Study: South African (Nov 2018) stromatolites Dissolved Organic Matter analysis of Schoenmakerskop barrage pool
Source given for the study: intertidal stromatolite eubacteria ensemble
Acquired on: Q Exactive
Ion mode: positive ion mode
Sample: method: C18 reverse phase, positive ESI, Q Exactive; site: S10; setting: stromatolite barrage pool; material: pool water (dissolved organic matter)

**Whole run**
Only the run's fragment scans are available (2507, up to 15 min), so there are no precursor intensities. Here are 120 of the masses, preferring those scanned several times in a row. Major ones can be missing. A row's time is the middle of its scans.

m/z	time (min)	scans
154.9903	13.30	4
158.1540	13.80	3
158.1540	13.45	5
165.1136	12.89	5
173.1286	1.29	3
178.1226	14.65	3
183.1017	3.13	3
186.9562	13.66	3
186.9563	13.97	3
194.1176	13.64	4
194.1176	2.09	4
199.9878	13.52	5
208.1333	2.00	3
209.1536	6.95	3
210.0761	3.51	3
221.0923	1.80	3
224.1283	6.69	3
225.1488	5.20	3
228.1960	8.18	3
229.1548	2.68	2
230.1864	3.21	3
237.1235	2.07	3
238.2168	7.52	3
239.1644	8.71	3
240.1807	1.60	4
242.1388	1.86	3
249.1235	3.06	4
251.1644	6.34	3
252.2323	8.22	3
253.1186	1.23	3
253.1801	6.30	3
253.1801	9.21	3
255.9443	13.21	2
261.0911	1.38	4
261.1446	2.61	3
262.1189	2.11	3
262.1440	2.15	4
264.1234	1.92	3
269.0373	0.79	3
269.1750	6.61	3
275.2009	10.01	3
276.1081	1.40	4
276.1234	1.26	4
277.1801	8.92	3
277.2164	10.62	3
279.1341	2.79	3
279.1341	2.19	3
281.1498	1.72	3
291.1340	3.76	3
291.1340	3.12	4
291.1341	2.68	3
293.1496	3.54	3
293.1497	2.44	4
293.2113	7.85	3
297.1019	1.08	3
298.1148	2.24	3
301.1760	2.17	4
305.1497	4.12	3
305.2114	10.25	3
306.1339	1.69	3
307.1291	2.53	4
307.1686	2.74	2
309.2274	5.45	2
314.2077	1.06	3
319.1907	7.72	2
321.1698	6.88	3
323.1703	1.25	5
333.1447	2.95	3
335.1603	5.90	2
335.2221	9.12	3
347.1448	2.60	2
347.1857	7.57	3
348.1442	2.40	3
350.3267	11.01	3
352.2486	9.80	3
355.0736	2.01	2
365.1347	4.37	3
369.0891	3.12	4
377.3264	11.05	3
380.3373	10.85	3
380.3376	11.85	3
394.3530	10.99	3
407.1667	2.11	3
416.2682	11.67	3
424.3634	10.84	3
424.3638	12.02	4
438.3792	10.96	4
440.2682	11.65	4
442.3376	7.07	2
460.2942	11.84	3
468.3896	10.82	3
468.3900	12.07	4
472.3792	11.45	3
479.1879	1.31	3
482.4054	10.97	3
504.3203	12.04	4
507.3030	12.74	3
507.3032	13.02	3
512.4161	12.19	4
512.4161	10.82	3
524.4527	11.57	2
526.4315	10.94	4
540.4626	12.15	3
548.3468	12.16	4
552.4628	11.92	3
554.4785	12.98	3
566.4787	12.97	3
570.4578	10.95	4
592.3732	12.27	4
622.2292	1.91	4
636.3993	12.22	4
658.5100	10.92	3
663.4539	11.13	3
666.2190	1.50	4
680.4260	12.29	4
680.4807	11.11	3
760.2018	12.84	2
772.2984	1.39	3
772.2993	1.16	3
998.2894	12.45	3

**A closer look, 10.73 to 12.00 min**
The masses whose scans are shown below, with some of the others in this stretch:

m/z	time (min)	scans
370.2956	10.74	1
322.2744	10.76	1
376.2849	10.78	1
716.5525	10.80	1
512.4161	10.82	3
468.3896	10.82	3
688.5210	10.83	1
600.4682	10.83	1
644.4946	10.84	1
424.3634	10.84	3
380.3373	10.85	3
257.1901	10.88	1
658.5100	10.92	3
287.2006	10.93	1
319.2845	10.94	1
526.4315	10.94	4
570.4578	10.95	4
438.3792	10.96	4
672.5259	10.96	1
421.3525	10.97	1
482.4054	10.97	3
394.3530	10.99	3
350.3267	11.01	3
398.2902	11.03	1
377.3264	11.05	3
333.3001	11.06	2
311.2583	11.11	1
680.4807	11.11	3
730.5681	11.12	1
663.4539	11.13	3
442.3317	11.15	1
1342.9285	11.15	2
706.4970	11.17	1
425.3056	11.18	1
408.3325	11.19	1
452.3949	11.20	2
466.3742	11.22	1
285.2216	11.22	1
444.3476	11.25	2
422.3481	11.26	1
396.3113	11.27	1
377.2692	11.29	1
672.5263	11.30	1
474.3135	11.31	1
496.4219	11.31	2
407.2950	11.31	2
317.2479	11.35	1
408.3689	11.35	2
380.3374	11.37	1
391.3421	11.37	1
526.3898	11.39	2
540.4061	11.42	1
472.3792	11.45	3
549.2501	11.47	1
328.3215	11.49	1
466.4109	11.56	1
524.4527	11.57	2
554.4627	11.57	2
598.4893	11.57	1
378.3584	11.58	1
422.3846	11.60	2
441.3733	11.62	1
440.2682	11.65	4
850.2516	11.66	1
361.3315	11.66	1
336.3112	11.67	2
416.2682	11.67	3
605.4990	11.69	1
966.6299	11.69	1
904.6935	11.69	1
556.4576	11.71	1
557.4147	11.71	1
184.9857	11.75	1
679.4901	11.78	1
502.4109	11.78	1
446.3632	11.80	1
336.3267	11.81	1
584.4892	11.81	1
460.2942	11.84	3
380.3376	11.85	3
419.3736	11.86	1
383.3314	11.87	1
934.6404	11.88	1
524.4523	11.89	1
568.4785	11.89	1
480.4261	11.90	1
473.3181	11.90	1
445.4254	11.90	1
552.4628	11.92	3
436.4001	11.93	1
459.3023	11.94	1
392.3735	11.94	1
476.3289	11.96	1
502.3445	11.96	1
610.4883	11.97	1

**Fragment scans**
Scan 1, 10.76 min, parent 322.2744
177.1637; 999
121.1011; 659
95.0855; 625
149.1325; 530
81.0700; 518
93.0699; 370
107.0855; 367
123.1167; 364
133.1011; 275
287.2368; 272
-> C20H36NO2+; most likely C20H32O2 as [M+NH4]+. No structure assigned.
Assigned peaks:
- 287.2368 = C20H31O+ loss of H2O + NH3
- 177.1637 = C13H21+
- 149.1325 = C11H17+
- 133.1011 = C10H13+
- 123.1167 = C9H15+
- 107.0855 = C8H11+
- 95.0855 = C7H11+
- 93.0699 = C7H9+
- 81.0700 = C6H9+

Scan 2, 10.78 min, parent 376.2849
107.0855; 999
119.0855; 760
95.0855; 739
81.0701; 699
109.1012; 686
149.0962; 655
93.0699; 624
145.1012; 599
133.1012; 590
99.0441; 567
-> Level 3: related to the [M+NH4]+ ion of 7-ethenyl-1,4a,7-trimethyl-3,4,4b,5,6,9,10,10a-octahydro-2H-phenanthrene-1-carboxylic acid, C=CC1(C)C=C2CCC3C(C)(C(=O)O)CCCC3(C)C2CC1, with +C3H4O (+56.0262 Da). So [M+NH4]+ of C23H34O3. The formula is firmer than the structure.
Assigned peaks:
- 149.0962 = C10H13O+
- 145.1012 = C11H13+
- 133.1012 = C10H13+
- 119.0855 = C9H11+
- 109.1012 = C8H13+
- 107.0855 = C8H11+
- 95.0855 = C7H11+
- 93.0699 = C7H9+
- 81.0701 = C6H9+

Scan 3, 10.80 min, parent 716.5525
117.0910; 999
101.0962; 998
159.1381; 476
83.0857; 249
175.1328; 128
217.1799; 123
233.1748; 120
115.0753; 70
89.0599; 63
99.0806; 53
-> C36H78NO12+; most likely C36H74O12 as [M+NH4]+. No structure assigned.
Candidates for C36H74O12 [M+NH4]+, with the chance of each:
- 10% CC(O)COC(C)COC(C)COC(C)COC(C)COC(C)COC(C)COC(C)COC(C)COC(C)COC(C)COC(C)C (in silico)
- 90% not listed
Assigned peaks:
- 233.1748 = C12H25O4+
- 217.1799 = C12H25O3+
- 175.1328 = C9H19O3+
- 159.1381 = C9H19O2+
- 117.0910 = C6H13O2+
- 115.0753 = C6H11O2+
- 101.0962 = C6H13O+
- 99.0806 = C6H11O+
- 89.0599 = C4H9O2+
- 83.0857 = C6H11+

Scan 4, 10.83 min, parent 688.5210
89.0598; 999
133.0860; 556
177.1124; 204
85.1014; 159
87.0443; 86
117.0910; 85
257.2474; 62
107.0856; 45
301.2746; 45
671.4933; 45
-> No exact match. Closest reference: Polidocanol, CCCCCCCCCCCCOCCOCCOCCOCCOCCOCCOCCOCCOCCO ([M+NH4]+ 600.4681), shifted by +88.0524 (+C4H8O2). That gives C34H70O12 ([M+NH4]+). Treat the relationship as a lead only.
Assigned peaks:
- 671.4933 = C34H71O12+ loss of NH3
- 301.2746 = C18H37O3+
- 257.2474 = C16H33O2+
- 177.1124 = C8H17O4+
- 133.0860 = C6H13O3+
- 117.0910 = C6H13O2+
- 89.0598 = C4H9O2+
- 87.0443 = C4H7O2+
- 85.1014 = C6H13+

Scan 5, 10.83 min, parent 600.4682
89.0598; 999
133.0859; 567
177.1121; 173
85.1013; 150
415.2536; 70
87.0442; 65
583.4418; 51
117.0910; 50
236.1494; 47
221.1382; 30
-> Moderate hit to Polidocanol, CCCCCCCCCCCCOCCOCCOCCOCCOCCOCCOCCOCCOCCO; C30H62O10 as [M+NH4]+. The formula is firmer than the structure. Chain isomers are possible.
Assigned peaks:
- 583.4418 = C30H63O10+ loss of NH3
- 415.2536 = C18H39O10+
- 221.1382 = C10H21O5+
- 177.1121 = C8H17O4+
- 133.0859 = C6H13O3+
- 117.0910 = C6H13O2+
- 89.0598 = C4H9O2+
- 87.0442 = C4H7O2+
- 85.1013 = C6H13+

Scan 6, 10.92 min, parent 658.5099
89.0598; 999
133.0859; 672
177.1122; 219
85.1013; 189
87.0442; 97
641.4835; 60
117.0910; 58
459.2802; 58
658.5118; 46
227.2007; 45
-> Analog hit: Polidocanol | CCCCCCCCCCCCOCCOCCOCCOCCOCCOCCOCCOCCOCCO | [M+NH4]+ | delta +58.0419 | +C3H6O. That gives C33H68O11 ([M+NH4]+). The scaffold is a hypothesis.
Assigned peaks:
- 658.5118 = C33H72NO11+ precursor
- 641.4835 = C33H69O11+ loss of NH3
- 177.1122 = C8H17O4+
- 133.0859 = C6H13O3+
- 117.0910 = C6H13O2+
- 89.0598 = C4H9O2+
- 87.0442 = C4H7O2+
- 85.1013 = C6H13+

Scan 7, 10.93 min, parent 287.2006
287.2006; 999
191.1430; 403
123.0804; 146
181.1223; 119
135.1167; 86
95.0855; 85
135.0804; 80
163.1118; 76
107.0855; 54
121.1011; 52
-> Composition C19H27O2+; not identified further.
Assigned peaks:
- 287.2006 = C19H27O2+ precursor
- 191.1430 = C13H19O+ loss of C6H8O
- 181.1223 = C11H17O2+
- 163.1118 = C11H15O+
- 135.1167 = C10H15+
- 135.0804 = C9H11O+
- 123.0804 = C8H11O+
- 107.0855 = C8H11+
- 95.0855 = C7H11+

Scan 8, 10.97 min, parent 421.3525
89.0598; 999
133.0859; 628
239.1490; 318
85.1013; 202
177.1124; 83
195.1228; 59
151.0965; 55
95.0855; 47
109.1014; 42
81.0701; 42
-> C23H49O6+; most likely C23H48O6 as [M+H]+. No structure assigned.
Assigned peaks:
- 239.1490 = C10H23O6+
- 195.1228 = C8H19O5+
- 151.0965 = C6H15O4+
- 109.1014 = C8H13+
- 95.0855 = C7H11+
- 85.1013 = C6H13+
- 81.0701 = C6H9+

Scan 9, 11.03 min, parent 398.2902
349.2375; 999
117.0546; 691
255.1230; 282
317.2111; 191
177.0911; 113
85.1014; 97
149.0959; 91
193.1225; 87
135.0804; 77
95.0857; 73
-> Composition C22H40NO5+; not identified further.
Assigned peaks:
- 349.2375 = C21H33O4+
- 317.2111 = C20H29O3+
- 255.1230 = C13H19O5+
- 193.1225 = C12H17O2+
- 177.0911 = C11H13O2+
- 149.0959 = C10H13O+
- 135.0804 = C9H11O+
- 117.0546 = C5H9O3+
- 95.0857 = C7H11+
- 85.1014 = C6H13+

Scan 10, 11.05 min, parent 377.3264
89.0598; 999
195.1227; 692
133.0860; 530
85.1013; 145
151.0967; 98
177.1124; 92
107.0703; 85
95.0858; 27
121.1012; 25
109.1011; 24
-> Composition C21H45O5+; not identified further.
Assigned peaks:
- 195.1227 = C8H19O5+
- 151.0967 = C6H15O4+
- 107.0703 = C4H11O3+
- 85.1013 = C6H13+

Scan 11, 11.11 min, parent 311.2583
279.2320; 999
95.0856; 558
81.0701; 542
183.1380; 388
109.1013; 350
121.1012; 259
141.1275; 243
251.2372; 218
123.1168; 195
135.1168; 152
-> Composition C19H35O3+; not identified further. May be an in-source fragment.
Assigned peaks:
- 279.2320 = C18H31O2+ loss of CH4O
- 251.2372 = C17H31O+ loss of C2H4O2
- 183.1380 = C11H19O2+
- 141.1275 = C9H17O+
- 135.1168 = C10H15+
- 123.1168 = C9H15+
- 109.1013 = C8H13+
- 95.0856 = C7H11+
- 81.0701 = C6H9+

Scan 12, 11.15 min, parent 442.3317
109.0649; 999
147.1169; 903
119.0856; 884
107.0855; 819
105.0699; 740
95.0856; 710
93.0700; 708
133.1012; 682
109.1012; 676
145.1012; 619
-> Composition C28H44NO3+; not identified further.
Assigned peaks:
- 147.1169 = C11H15+
- 145.1012 = C11H13+
- 133.1012 = C10H13+
- 119.0856 = C9H11+
- 109.1012 = C8H13+
- 109.0649 = C7H9O+
- 107.0855 = C8H11+
- 105.0699 = C8H9+
- 95.0856 = C7H11+
- 93.0700 = C7H9+

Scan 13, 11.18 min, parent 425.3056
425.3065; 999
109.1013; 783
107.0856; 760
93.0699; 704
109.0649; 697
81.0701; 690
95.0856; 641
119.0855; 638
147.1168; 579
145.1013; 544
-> Composition C28H41O3+; not identified further.
Assigned peaks:
- 425.3065 = C28H41O3+ precursor
- 147.1168 = C11H15+
- 145.1013 = C11H13+
- 119.0855 = C9H11+
- 109.1013 = C8H13+
- 109.0649 = C7H9O+
- 107.0856 = C8H11+
- 95.0856 = C7H11+
- 93.0699 = C7H9+
- 81.0701 = C6H9+

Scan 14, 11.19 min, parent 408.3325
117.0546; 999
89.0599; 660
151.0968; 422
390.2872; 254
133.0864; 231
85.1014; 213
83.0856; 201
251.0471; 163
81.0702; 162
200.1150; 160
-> C21H46NO6+; most likely C21H42O6 as [M+NH4]+. No structure assigned.
Candidates for C21H42O6 [M+NH4]+, with the chance of each:
- 46% methyl 2-[2-[2-(2-dodecoxyethoxy)ethoxy]ethoxy]acetate, CCCCCCCCCCCCOCCOCCOCCOCC(=O)OC
- 5% 2-[2-[2-(2-dodecoxyethoxy)ethoxy]ethoxy]ethyl formate, CCCCCCCCCCCCOCCOCCOCCOCCOC=O
- 49% not listed
Assigned peaks:
- 151.0968 = C6H15O4+
- 117.0546 = C5H9O3+
- 85.1014 = C6H13+
- 83.0856 = C6H11+
- 81.0702 = C6H9+

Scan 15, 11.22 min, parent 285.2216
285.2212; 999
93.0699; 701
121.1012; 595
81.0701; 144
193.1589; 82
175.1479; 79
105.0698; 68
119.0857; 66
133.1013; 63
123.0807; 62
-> Composition C20H29O+; not identified further. Likely class: Prenol lipids.
Assigned peaks:
- 285.2212 = C20H29O+ precursor
- 193.1589 = C13H21O+ loss of C7H8
- 175.1479 = C13H19+
- 133.1013 = C10H13+
- 123.0807 = C8H11O+
- 119.0857 = C9H11+
- 105.0698 = C8H9+
- 93.0699 = C7H9+
- 81.0701 = C6H9+

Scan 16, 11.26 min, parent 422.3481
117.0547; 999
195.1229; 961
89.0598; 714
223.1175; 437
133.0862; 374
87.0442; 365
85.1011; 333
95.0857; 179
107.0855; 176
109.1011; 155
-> C22H48NO6+; most likely C22H44O6 as [M+NH4]+. No structure assigned.
Candidates for C22H44O6 [M+NH4]+, with the chance of each:
- 7% methyl 2-[2-[2-(2-tridecoxyethoxy)ethoxy]ethoxy]acetate, CCCCCCCCCCCCCOCCOCCOCCOCC(=O)OC
- 5% methyl 3-[2-[2-(2-dodecoxyethoxy)ethoxy]ethoxy]propanoate, CCCCCCCCCCCCOCCOCCOCCOCCC(=O)OC
- 88% not listed
Assigned peaks:
- 223.1175 = C9H19O6+
- 195.1229 = C8H19O5+
- 117.0547 = C5H9O3+
- 109.1011 = C8H13+
- 107.0855 = C8H11+
- 95.0857 = C7H11+
- 87.0442 = C4H7O2+
- 85.1011 = C6H13+

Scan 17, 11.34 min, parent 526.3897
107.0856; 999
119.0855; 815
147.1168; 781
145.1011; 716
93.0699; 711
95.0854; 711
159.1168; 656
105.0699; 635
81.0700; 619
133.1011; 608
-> Composition C33H52NO4+; not identified further.
Assigned peaks:
- 159.1168 = C12H15+
- 147.1168 = C11H15+
- 145.1011 = C11H13+
- 133.1011 = C10H13+
- 119.0855 = C9H11+
- 107.0856 = C8H11+
- 105.0699 = C8H9+
- 95.0854 = C7H11+
- 93.0699 = C7H9+
- 81.0700 = C6H9+

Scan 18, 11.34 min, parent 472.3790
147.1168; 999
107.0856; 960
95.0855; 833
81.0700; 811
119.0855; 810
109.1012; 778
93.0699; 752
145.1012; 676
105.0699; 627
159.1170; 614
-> Composition C30H50NO3+; not identified further.
Assigned peaks:
- 159.1170 = C12H15+
- 147.1168 = C11H15+
- 145.1012 = C11H13+
- 119.0855 = C9H11+
- 109.1012 = C8H13+
- 107.0856 = C8H11+
- 105.0699 = C8H9+
- 95.0855 = C7H11+
- 93.0699 = C7H9+
- 81.0700 = C6H9+

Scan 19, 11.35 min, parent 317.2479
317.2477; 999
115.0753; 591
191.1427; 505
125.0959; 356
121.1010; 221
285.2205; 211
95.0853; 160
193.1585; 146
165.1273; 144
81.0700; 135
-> Composition C21H33O2+; not identified further.
Assigned peaks:
- 317.2477 = C21H33O2+ precursor
- 285.2205 = C20H29O+ loss of CH4O
- 193.1585 = C13H21O+
- 191.1427 = C13H19O+
- 165.1273 = C11H17O+
- 125.0959 = C8H13O+
- 115.0753 = C6H11O2+
- 95.0853 = C7H11+
- 81.0700 = C6H9+

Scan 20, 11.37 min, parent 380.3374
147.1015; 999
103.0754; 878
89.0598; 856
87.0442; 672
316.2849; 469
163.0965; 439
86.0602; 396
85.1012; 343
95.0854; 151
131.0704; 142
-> Composition C20H46NO5+; not identified further. Likely class: Organooxygen compounds.
Assigned peaks:
- 316.2849 = C18H38NO3+
- 163.0965 = C7H15O4+
- 147.1015 = C7H15O3+
- 131.0704 = C6H11O3+
- 103.0754 = C5H11O2+
- 95.0854 = C7H11+
- 87.0442 = C4H7O2+
- 85.1012 = C6H13+

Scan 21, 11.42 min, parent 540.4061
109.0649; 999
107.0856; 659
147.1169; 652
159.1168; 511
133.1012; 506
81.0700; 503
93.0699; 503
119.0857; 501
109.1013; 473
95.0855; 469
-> Candidate ion formulas, none certain: C34H54NO4+ 0.67. If C34H54NO4+: peaks explained: 159.1168 C12H15+, 147.1169 C11H15+, 133.1012 C10H13+, 119.0857 C9H11+, 109.1013 C8H13+, 109.0649 C7H9O+, 107.0856 C8H11+, 95.0855 C7H11+, 93.0699 C7H9+, 81.0700 C6H9+.

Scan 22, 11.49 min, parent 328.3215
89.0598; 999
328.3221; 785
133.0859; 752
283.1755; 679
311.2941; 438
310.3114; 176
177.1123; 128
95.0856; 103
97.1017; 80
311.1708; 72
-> Composition C20H42NO2+; not identified further.
Candidates for C20H38O2 [M+NH4]+, with the chance of each:
- 7% oleyl acetate, CCCCCCCCC=CCCCCCCCCOC(C)=O
- 93% not listed
Assigned peaks:
- 328.3221 = C20H42NO2+ precursor
- 311.2941 = C20H39O2+ loss of NH3
- 310.3114 = C20H40NO+ loss of H2O
- 97.1017 = C7H13+
- 95.0856 = C7H11+

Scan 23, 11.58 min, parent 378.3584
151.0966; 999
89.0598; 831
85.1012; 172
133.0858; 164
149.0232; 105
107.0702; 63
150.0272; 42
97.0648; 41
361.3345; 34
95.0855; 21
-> [M+NH4]+ of C21H44O4; a weak lead is 2-[2-(2-pentadecoxyethoxy)ethoxy]ethanol, CCCCCCCCCCCCCCCOCCOCCOCCO or something close to it.
Assigned peaks:
- 151.0966 = C6H15O4+
- 107.0702 = C4H11O3+
- 97.0648 = C6H9O+
- 85.1012 = C6H13+

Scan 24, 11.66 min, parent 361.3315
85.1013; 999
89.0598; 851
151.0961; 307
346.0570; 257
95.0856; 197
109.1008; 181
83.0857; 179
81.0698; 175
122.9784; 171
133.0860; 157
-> Comes out with scan 23, and the two masses fit one molecule, C21H44O4, as [M+NH4]+ there and [M+H]+ here. So this ion is probably C21H45O4+.
Candidates for C21H44O4 [M+H]+, with the chance of each:
- 37% 2-[2-(2-pentadecoxyethoxy)ethoxy]ethanol, CCCCCCCCCCCCCCCOCCOCCOCCO
- 63% not listed
Assigned peaks:
- 151.0961 = C6H15O4+
- 109.1008 = C8H13+
- 95.0856 = C7H11+
- 85.1013 = C6H13+
- 83.0857 = C6H11+
- 81.0698 = C6H9+

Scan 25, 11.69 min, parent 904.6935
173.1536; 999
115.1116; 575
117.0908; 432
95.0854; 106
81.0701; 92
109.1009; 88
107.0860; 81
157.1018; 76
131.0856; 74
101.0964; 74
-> Ion formula probably C46H98NO15+.
Candidates for C46H94O15 [M+NH4]+, with the chance of each:
- 18% CCCCOCC(C)OCC(C)OCC(C)OCC(C)OCC(C)OCC(C)OCC(C)OCC(C)OCC(C)OCC(C)OCC(C)OCC(C)OCC(C)OCC(C)O
- 13% CCCCOC(C)COC(C)COC(C)COC(C)COC(C)COC(C)COC(C)COC(C)COC(C)COC(C)COC(C)COC(C)COC(C)COC(C)CO
- 69% not listed
Assigned peaks:
- 173.1536 = C10H21O2+
- 157.1018 = C12H13+
- 131.0856 = C10H11+
- 117.0908 = C6H13O2+
- 115.1116 = C7H15O+
- 109.1009 = C8H13+
- 107.0860 = C8H11+
- 101.0964 = C6H13O+
- 95.0854 = C7H11+
- 81.0701 = C6H9+

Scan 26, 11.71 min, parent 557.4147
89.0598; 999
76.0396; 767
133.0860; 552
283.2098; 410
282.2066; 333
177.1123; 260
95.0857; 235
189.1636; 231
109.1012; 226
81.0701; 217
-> Candidate ion formulas, none certain: C30H57N2O7+ 0.09. Low-mass fragments fit 133.0860 C6H13O3+, 109.1012 C8H13+, 95.0857 C7H11+, 89.0598 C4H9O2+, 81.0701 C6H9+, 76.0396 C2H6NO2+.

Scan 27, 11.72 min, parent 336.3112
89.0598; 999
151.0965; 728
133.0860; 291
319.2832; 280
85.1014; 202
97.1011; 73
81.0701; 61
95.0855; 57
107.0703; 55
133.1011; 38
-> Likely Triethylene Glycol Monododecyl Ether, CCCCCCCCCCCCOCCOCCOCCO or a close isomer (C18H38O4, [M+NH4]+).
Assigned peaks:
- 151.0965 = C6H15O4+
- 107.0703 = C4H11O3+
- 97.1011 = C7H13+
- 95.0855 = C7H11+
- 85.1014 = C6H13+
- 81.0701 = C6H9+

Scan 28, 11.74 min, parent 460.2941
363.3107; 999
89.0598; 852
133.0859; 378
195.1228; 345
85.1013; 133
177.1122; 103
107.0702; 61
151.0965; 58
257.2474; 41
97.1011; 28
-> Likely CCCCCCCCCCCCOCCOCCOCCOCCOS(=O)(=O)O or a close isomer (C20H42O8S, [M+NH4]+). Likely class: Organic sulfuric acids and derivatives.
Assigned peaks:
- 363.3107 = C20H43O5+ loss of H3NO3S
- 257.2474 = C16H33O2+
- 195.1228 = C8H19O5+
- 177.1122 = C8H17O4+
- 151.0965 = C6H15O4+
- 133.0859 = C6H13O3+
- 107.0702 = C4H11O3+
- 89.0598 = C4H9O2+
- 85.1013 = C6H13+

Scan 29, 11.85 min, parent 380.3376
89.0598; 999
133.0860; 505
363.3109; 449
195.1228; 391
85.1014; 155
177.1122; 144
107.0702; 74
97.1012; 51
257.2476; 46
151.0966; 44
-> Likely 3,6,9,12-Tetraoxatetracosan-1-ol, CCCCCCCCCCCCOCCOCCOCCOCCO or a close isomer (C20H42O5, [M+NH4]+).
Assigned peaks:
- 363.3109 = C20H43O5+ loss of NH3
- 195.1228 = C8H19O5+
- 151.0966 = C6H15O4+
- 107.0702 = C4H11O3+
- 97.1012 = C7H13+
- 85.1014 = C6H13+

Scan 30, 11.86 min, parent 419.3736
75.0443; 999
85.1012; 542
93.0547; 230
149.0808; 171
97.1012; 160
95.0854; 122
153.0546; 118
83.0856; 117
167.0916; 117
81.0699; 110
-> [M+H]+ of C24H50O5; a weak lead is 3-(2-hydroxy-3-octadecoxypropoxy)propane-1,2-diol, CCCCCCCCCCCCCCCCCCOCC(O)COCC(O)CO or something close to it.
Candidates for C24H50O5 [M+H]+, with the chance of each:
- 28% 3-(2-hydroxy-3-octadecoxypropoxy)propane-1,2-diol, CCCCCCCCCCCCCCCCCCOCC(O)COCC(O)CO
- 14% CC(C)CCCCCCCCCCCCCCCOCC(O)COCC(O)CO
- 58% not listed
Assigned peaks:
- 167.0916 = C6H15O5+
- 149.0808 = C6H13O4+
- 97.1012 = C7H13+
- 95.0854 = C7H11+
- 93.0547 = C3H9O3+
- 85.1012 = C6H13+
- 83.0856 = C6H11+
- 81.0699 = C6H9+
- 75.0443 = C3H7O2+

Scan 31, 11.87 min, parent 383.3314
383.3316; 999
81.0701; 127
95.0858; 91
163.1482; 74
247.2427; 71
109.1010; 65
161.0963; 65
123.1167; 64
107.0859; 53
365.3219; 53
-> C27H43O+; most likely C27H42O as [M+H]+. No structure assigned.
Assigned peaks:
- 383.3316 = C27H43O+ precursor
- 247.2427 = C18H31+
- 163.1482 = C12H19+
- 161.0963 = C11H13O+
- 123.1167 = C9H15+
- 109.1010 = C8H13+
- 107.0859 = C8H11+
- 95.0858 = C7H11+
- 81.0701 = C6H9+

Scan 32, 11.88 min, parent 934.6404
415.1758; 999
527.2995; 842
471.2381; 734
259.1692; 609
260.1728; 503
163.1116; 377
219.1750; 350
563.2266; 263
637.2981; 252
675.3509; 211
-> [M+NH4]+ of C56H84O10, probably CC(C)(C)c1cc(CCC(=O)OCC(CO)(COC(=O)CCc2cc(C(C)(C)C)c(O)c(C(C)(C)C)c2)COC(=O)CCc2cc(C(C)(C)C)c(O)c(C(C)(C)C)c2)cc(C(C)(C)C)c1O.
Candidates for C56H84O10 [M+NH4]+, with the chance of each:
- 72% CC(C)(C)c1cc(CCC(=O)OCC(CO)(COC(=O)CCc2cc(C(C)(C)C)c(O)c(C(C)(C)C)c2)COC(=O)CCc2cc(C(C)(C)C)c(O)c(C(C)(C)C)c2)cc(C(C)(C)C)c1O
- 28% not listed
Assigned peaks:
- 527.2995 = C31H43O7+
- 471.2381 = C27H35O7+
- 415.1758 = C23H27O7+
- 259.1692 = C17H23O2+
- 219.1750 = C15H23O+ (*Cc1cc(C(C)(C)C)c(O)c(C(C)(C)C)c1)
- 163.1116 = C11H15O+

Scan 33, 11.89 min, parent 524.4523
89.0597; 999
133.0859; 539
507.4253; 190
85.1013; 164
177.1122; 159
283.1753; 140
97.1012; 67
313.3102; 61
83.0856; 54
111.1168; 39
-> [M+NH4]+ of C28H58O7; a weak lead is CCCCCCCCCCCCCCCCOCCOCCOCCOCCOCCOCCO or something close to it. Likely class: Organooxygen compounds.
Assigned peaks:
- 507.4253 = C28H59O7+ loss of NH3
- 283.1753 = C12H27O7+
- 97.1012 = C7H13+
- 85.1013 = C6H13+
- 83.0856 = C6H11+

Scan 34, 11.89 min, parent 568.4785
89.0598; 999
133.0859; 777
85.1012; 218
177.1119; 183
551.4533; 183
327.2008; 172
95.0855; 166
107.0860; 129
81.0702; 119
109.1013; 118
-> [M+NH4]+ of C30H62O8; a weak lead is CCCCCCCCCCCCCCCCOCCOCCOCCOCCOCCOCCOCCO or something close to it.
Candidates for C30H62O8 [M+NH4]+, with the chance of each:
- 43% CCCCCCCCCCCCCCCCOCCOCCOCCOCCOCCOCCOCCO
- 57% not listed
Assigned peaks:
- 551.4533 = C30H63O8+ loss of NH3
- 327.2008 = C14H31O8+
- 109.1013 = C8H13+
- 107.0860 = C8H11+
- 95.0855 = C7H11+
- 85.1012 = C6H13+
- 81.0702 = C6H9+

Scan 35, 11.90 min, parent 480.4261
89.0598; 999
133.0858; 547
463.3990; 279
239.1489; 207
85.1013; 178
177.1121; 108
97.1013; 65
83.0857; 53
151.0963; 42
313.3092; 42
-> [M+NH4]+ of C26H54O6; a weak lead is 2-[2-[2-[2-(2-hexadecoxyethoxy)ethoxy]ethoxy]ethoxy]ethanol, CCCCCCCCCCCCCCCCOCCOCCOCCOCCOCCO or something close to it.
Assigned peaks:
- 463.3990 = C26H55O6+ loss of NH3
- 239.1489 = C10H23O6+
- 151.0963 = C6H15O4+
- 97.1013 = C7H13+
- 85.1013 = C6H13+
- 83.0857 = C6H11+

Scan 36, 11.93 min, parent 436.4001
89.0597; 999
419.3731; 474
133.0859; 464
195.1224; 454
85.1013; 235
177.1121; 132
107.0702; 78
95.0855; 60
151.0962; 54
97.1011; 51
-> Appears at about the same time as scan 30, and together they fit one molecule, C24H50O5, as [M+H]+ there and [M+NH4]+ here. Without that clue: Likely 2-[2-[2-(2-hexadecoxyethoxy)ethoxy]ethoxy]ethanol, CCCCCCCCCCCCCCCCOCCOCCOCCOCCO or a close isomer (C24H50O5, [M+NH4]+). Likely class: Organooxygen compounds.
Assigned peaks:
- 419.3731 = C24H51O5+ loss of NH3
- 195.1224 = C8H19O5+
- 151.0962 = C6H15O4+
- 107.0702 = C4H11O3+
- 97.1011 = C7H13+
- 95.0855 = C7H11+
- 85.1013 = C6H13+

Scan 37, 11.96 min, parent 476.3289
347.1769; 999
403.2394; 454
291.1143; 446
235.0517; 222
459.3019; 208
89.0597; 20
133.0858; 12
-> [M+NH4]+ of C28H43O3P; best candidate, uncertain: bis(2,4-ditert-butylphenyl) hydrogen phosphite, CC(C)(C)c1ccc(OP(O)Oc2ccc(C(C)(C)C)cc2C(C)(C)C)c(C(C)(C)C)c1.
Candidates for C28H43O3P [M+NH4]+, with the chance of each:
- 57% bis(2,4-ditert-butylphenyl) hydrogen phosphite, CC(C)(C)c1ccc(OP(O)Oc2ccc(C(C)(C)C)cc2C(C)(C)C)c(C(C)(C)C)c1
- 43% not listed
Assigned peaks:
- 459.3019 = C28H44O3P+ loss of NH3
- 403.2394 = C24H36O3P+ loss of C4H11N
- 347.1769 = C20H28O3P+
- 291.1143 = C16H20O3P+
- 235.0517 = C12H12O3P+

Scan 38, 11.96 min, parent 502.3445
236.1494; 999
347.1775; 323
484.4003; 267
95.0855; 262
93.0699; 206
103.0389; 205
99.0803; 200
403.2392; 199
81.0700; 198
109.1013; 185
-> Low-mass fragments fit 109.1013 C8H13+, 103.0389 C4H7O3+, 99.0803 C6H11O+, 95.0855 C7H11+, 93.0699 C7H9+, 81.0700 C6H9+.

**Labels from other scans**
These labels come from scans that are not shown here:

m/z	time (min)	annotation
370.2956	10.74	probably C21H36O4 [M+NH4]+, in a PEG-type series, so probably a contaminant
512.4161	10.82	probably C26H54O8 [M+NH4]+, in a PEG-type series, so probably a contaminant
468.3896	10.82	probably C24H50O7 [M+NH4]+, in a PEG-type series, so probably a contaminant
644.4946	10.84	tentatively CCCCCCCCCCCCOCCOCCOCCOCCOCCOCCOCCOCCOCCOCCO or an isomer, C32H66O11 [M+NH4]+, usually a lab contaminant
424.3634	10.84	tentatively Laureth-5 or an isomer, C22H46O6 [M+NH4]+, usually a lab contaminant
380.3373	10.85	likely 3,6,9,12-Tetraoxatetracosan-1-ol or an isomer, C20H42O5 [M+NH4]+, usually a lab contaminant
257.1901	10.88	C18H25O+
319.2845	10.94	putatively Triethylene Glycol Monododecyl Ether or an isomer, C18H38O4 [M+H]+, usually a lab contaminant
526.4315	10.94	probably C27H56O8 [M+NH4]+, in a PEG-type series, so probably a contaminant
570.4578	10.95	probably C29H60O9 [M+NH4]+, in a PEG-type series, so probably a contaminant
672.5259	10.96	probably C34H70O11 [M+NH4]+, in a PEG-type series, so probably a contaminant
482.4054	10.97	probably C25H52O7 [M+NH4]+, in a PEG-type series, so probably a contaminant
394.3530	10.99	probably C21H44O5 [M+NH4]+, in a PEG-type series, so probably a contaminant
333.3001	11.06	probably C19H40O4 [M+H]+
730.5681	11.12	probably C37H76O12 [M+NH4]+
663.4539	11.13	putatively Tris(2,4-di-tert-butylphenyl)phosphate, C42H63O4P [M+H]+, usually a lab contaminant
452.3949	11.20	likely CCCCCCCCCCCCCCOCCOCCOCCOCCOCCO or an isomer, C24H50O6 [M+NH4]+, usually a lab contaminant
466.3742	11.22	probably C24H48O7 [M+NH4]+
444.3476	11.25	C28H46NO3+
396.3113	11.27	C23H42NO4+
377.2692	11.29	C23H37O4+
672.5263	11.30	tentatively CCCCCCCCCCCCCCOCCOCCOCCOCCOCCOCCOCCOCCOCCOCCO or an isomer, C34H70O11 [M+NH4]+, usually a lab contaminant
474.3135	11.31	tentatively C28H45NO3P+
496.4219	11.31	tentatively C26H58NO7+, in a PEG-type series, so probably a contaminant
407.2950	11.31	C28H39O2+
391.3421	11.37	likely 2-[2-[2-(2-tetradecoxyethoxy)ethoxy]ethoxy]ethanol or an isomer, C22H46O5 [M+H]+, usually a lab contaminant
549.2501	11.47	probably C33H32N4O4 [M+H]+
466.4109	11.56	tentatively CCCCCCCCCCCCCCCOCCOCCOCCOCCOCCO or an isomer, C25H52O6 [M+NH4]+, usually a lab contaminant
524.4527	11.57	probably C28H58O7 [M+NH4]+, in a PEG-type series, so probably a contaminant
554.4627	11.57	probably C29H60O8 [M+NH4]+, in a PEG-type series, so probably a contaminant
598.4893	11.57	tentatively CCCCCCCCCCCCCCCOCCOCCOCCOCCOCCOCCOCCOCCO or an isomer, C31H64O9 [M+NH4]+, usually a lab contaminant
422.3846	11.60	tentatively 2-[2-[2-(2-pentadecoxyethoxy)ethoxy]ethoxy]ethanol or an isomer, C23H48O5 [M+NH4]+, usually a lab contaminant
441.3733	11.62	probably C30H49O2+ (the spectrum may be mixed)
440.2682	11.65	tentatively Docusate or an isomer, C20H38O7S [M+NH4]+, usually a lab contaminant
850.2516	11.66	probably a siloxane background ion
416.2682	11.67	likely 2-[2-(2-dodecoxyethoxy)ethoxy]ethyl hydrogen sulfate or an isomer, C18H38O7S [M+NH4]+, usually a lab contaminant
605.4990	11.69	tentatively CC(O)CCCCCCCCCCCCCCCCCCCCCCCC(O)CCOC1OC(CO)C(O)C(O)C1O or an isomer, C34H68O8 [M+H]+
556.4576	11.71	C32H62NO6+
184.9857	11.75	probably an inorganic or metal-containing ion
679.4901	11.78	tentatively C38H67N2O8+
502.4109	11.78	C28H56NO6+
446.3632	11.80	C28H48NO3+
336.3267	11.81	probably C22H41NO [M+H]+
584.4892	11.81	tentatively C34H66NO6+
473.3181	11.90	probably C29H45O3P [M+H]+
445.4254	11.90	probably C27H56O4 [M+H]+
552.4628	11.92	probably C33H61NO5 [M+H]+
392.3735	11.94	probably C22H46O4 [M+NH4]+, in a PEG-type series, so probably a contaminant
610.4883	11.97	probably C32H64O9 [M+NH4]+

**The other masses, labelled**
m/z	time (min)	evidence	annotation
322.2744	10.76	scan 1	probably C20H32O2 [M+NH4]+
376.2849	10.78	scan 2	probably C23H34O3 [M+NH4]+
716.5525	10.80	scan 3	probably C36H74O12 [M+NH4]+, in a PEG-type series, so probably a contaminant
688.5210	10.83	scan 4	probably C34H70O12 [M+NH4]+, in a PEG-type series, so probably a contaminant
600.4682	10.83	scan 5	tentatively Polidocanol or an isomer, C30H62O10 [M+NH4]+, usually a lab contaminant
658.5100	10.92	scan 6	probably C33H68O11 [M+NH4]+
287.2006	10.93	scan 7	C19H27O2+
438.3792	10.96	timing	probably [M+NH4]+ of the molecule that gives 421.3525 (C23H48O6)
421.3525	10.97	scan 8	probably C23H48O6 [M+H]+
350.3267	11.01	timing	probably [M+NH4]+ of the molecule that gives 333.3001 (C19H40O4)
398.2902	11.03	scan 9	C22H40NO5+
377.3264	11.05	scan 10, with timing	probably [M+H]+ of the molecule that gives 394.3530 (C21H44O5), in a PEG-type series, so probably a contaminant
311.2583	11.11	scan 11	C19H35O3+
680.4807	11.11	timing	probably [M+NH4]+ of the molecule that gives 663.4539 (putatively Tris(2,4-di-tert-butylphenyl)phosphate), usually a lab contaminant
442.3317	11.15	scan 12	C28H44NO3+
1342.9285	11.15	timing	probably [2M+NH4]+ of the molecule that gives 663.4539 (putatively Tris(2,4-di-tert-butylphenyl)phosphate), usually a lab contaminant
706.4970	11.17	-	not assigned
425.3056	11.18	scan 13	C28H41O3+
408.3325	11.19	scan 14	probably C21H42O6 [M+NH4]+
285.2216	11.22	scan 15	C20H29O+
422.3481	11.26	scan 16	probably C22H44O6 [M+NH4]+
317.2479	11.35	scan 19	C21H33O2+
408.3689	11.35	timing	probably [M+NH4]+ of the molecule that gives 391.3421 (C22H46O5), usually a lab contaminant
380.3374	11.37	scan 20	C20H46NO5+, in a PEG-type series, so probably a contaminant
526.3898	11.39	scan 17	C33H52NO4+
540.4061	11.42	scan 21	not assigned
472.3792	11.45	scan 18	C30H50NO3+
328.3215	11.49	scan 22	C20H42NO2+
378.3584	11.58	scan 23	tentatively 2-[2-(2-pentadecoxyethoxy)ethoxy]ethanol or an isomer, C21H44O4 [M+NH4]+, usually a lab contaminant
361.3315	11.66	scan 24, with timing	probably [M+H]+ of the molecule that gives 378.3584 (tentatively 2-[2-(2-pentadecoxyethoxy)ethoxy]ethanol or an isomer), usually a lab contaminant
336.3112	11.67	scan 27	likely Triethylene Glycol Monododecyl Ether or an isomer, C18H38O4 [M+NH4]+, usually a lab contaminant
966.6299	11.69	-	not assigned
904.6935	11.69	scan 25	tentatively C46H98NO15+
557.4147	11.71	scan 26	not assigned
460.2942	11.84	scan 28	likely CCCCCCCCCCCCOCCOCCOCCOCCOS(=O)(=O)O or an isomer, C20H42O8S [M+NH4]+, usually a lab contaminant
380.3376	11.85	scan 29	likely 3,6,9,12-Tetraoxatetracosan-1-ol or an isomer, C20H42O5 [M+NH4]+, usually a lab contaminant
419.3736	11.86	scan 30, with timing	tentatively 3-(2-hydroxy-3-octadecoxypropoxy)propane-1,2-diol or an isomer, C24H50O5 [M+H]+, usually a lab contaminant, though it may just be [M+H]+ of the molecule that gives 436.4001 (C24H50O5), usually a lab contaminant
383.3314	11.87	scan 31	probably C27H42O [M+H]+
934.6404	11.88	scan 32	likely CC(C)(C)c1cc(CCC(=O)OCC(CO)(COC(=O)CCc2cc(C(C)(C)C)c(O)c(C(C)(C)C)c2)COC(=O)CCc2cc(C(C)(C)C)c(O)c(C(C)(C)C)c2)cc(C(C)(C)C)c1O, C56H84O10 [M+NH4]+, usually a lab contaminant
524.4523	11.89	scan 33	tentatively CCCCCCCCCCCCCCCCOCCOCCOCCOCCOCCOCCO or an isomer, C28H58O7 [M+NH4]+, usually a lab contaminant
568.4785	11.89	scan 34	tentatively CCCCCCCCCCCCCCCCOCCOCCOCCOCCOCCOCCOCCO or an isomer, C30H62O8 [M+NH4]+, usually a lab contaminant
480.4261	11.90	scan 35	tentatively 2-[2-[2-[2-(2-hexadecoxyethoxy)ethoxy]ethoxy]ethoxy]ethanol or an isomer, C26H54O6 [M+NH4]+, usually a lab contaminant
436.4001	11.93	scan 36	likely 2-[2-[2-(2-hexadecoxyethoxy)ethoxy]ethoxy]ethanol or an isomer, C24H50O5 [M+NH4]+, usually a lab contaminant
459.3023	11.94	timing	probably [M+H]+ of the molecule that gives 476.3289 (C28H43O3P), usually a lab contaminant
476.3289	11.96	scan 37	tentatively bis(2,4-ditert-butylphenyl) hydrogen phosphite, C28H43O3P [M+NH4]+, usually a lab contaminant
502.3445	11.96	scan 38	not assigned

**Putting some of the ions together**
- At 10.97 min, 2 masses probably come from one molecule, C23H48O6: 421.3525 [M+H]+ and 438.3792 [M+NH4]+.
- At 10.99 min, 2 masses probably come from one molecule, C21H44O5, in a PEG-type series, so probably a contaminant: 394.3530 [M+NH4]+ and 377.3264 [M+H]+.
- At 11.06 min, 2 masses probably come from one molecule, C19H40O4: 333.3001 [M+H]+ and 350.3267 [M+NH4]+.
- At 11.13 min, 3 masses probably come from one molecule, putatively Tris(2,4-di-tert-butylphenyl)phosphate (C42H63O4P), usually a lab contaminant: 663.4539 [M+H]+, 680.4807 [M+NH4]+ and 1342.9285 [2M+NH4]+.
- At 11.37 min, 2 masses probably come from one molecule, likely 2-[2-[2-(2-tetradecoxyethoxy)ethoxy]ethoxy]ethanol or an isomer (C22H46O5), usually a lab contaminant: 391.3421 [M+H]+ and 408.3689 [M+NH4]+.
- At 11.58 min, 2 masses probably come from one molecule, tentatively 2-[2-(2-pentadecoxyethoxy)ethoxy]ethanol or an isomer (C21H44O4), usually a lab contaminant: 378.3584 [M+NH4]+ and 361.3315 [M+H]+.
- At 11.96 min, 2 masses probably come from one molecule, tentatively bis(2,4-ditert-butylphenyl) hydrogen phosphite (C28H43O3P), usually a lab contaminant: 476.3289 [M+NH4]+ and 459.3023 [M+H]+.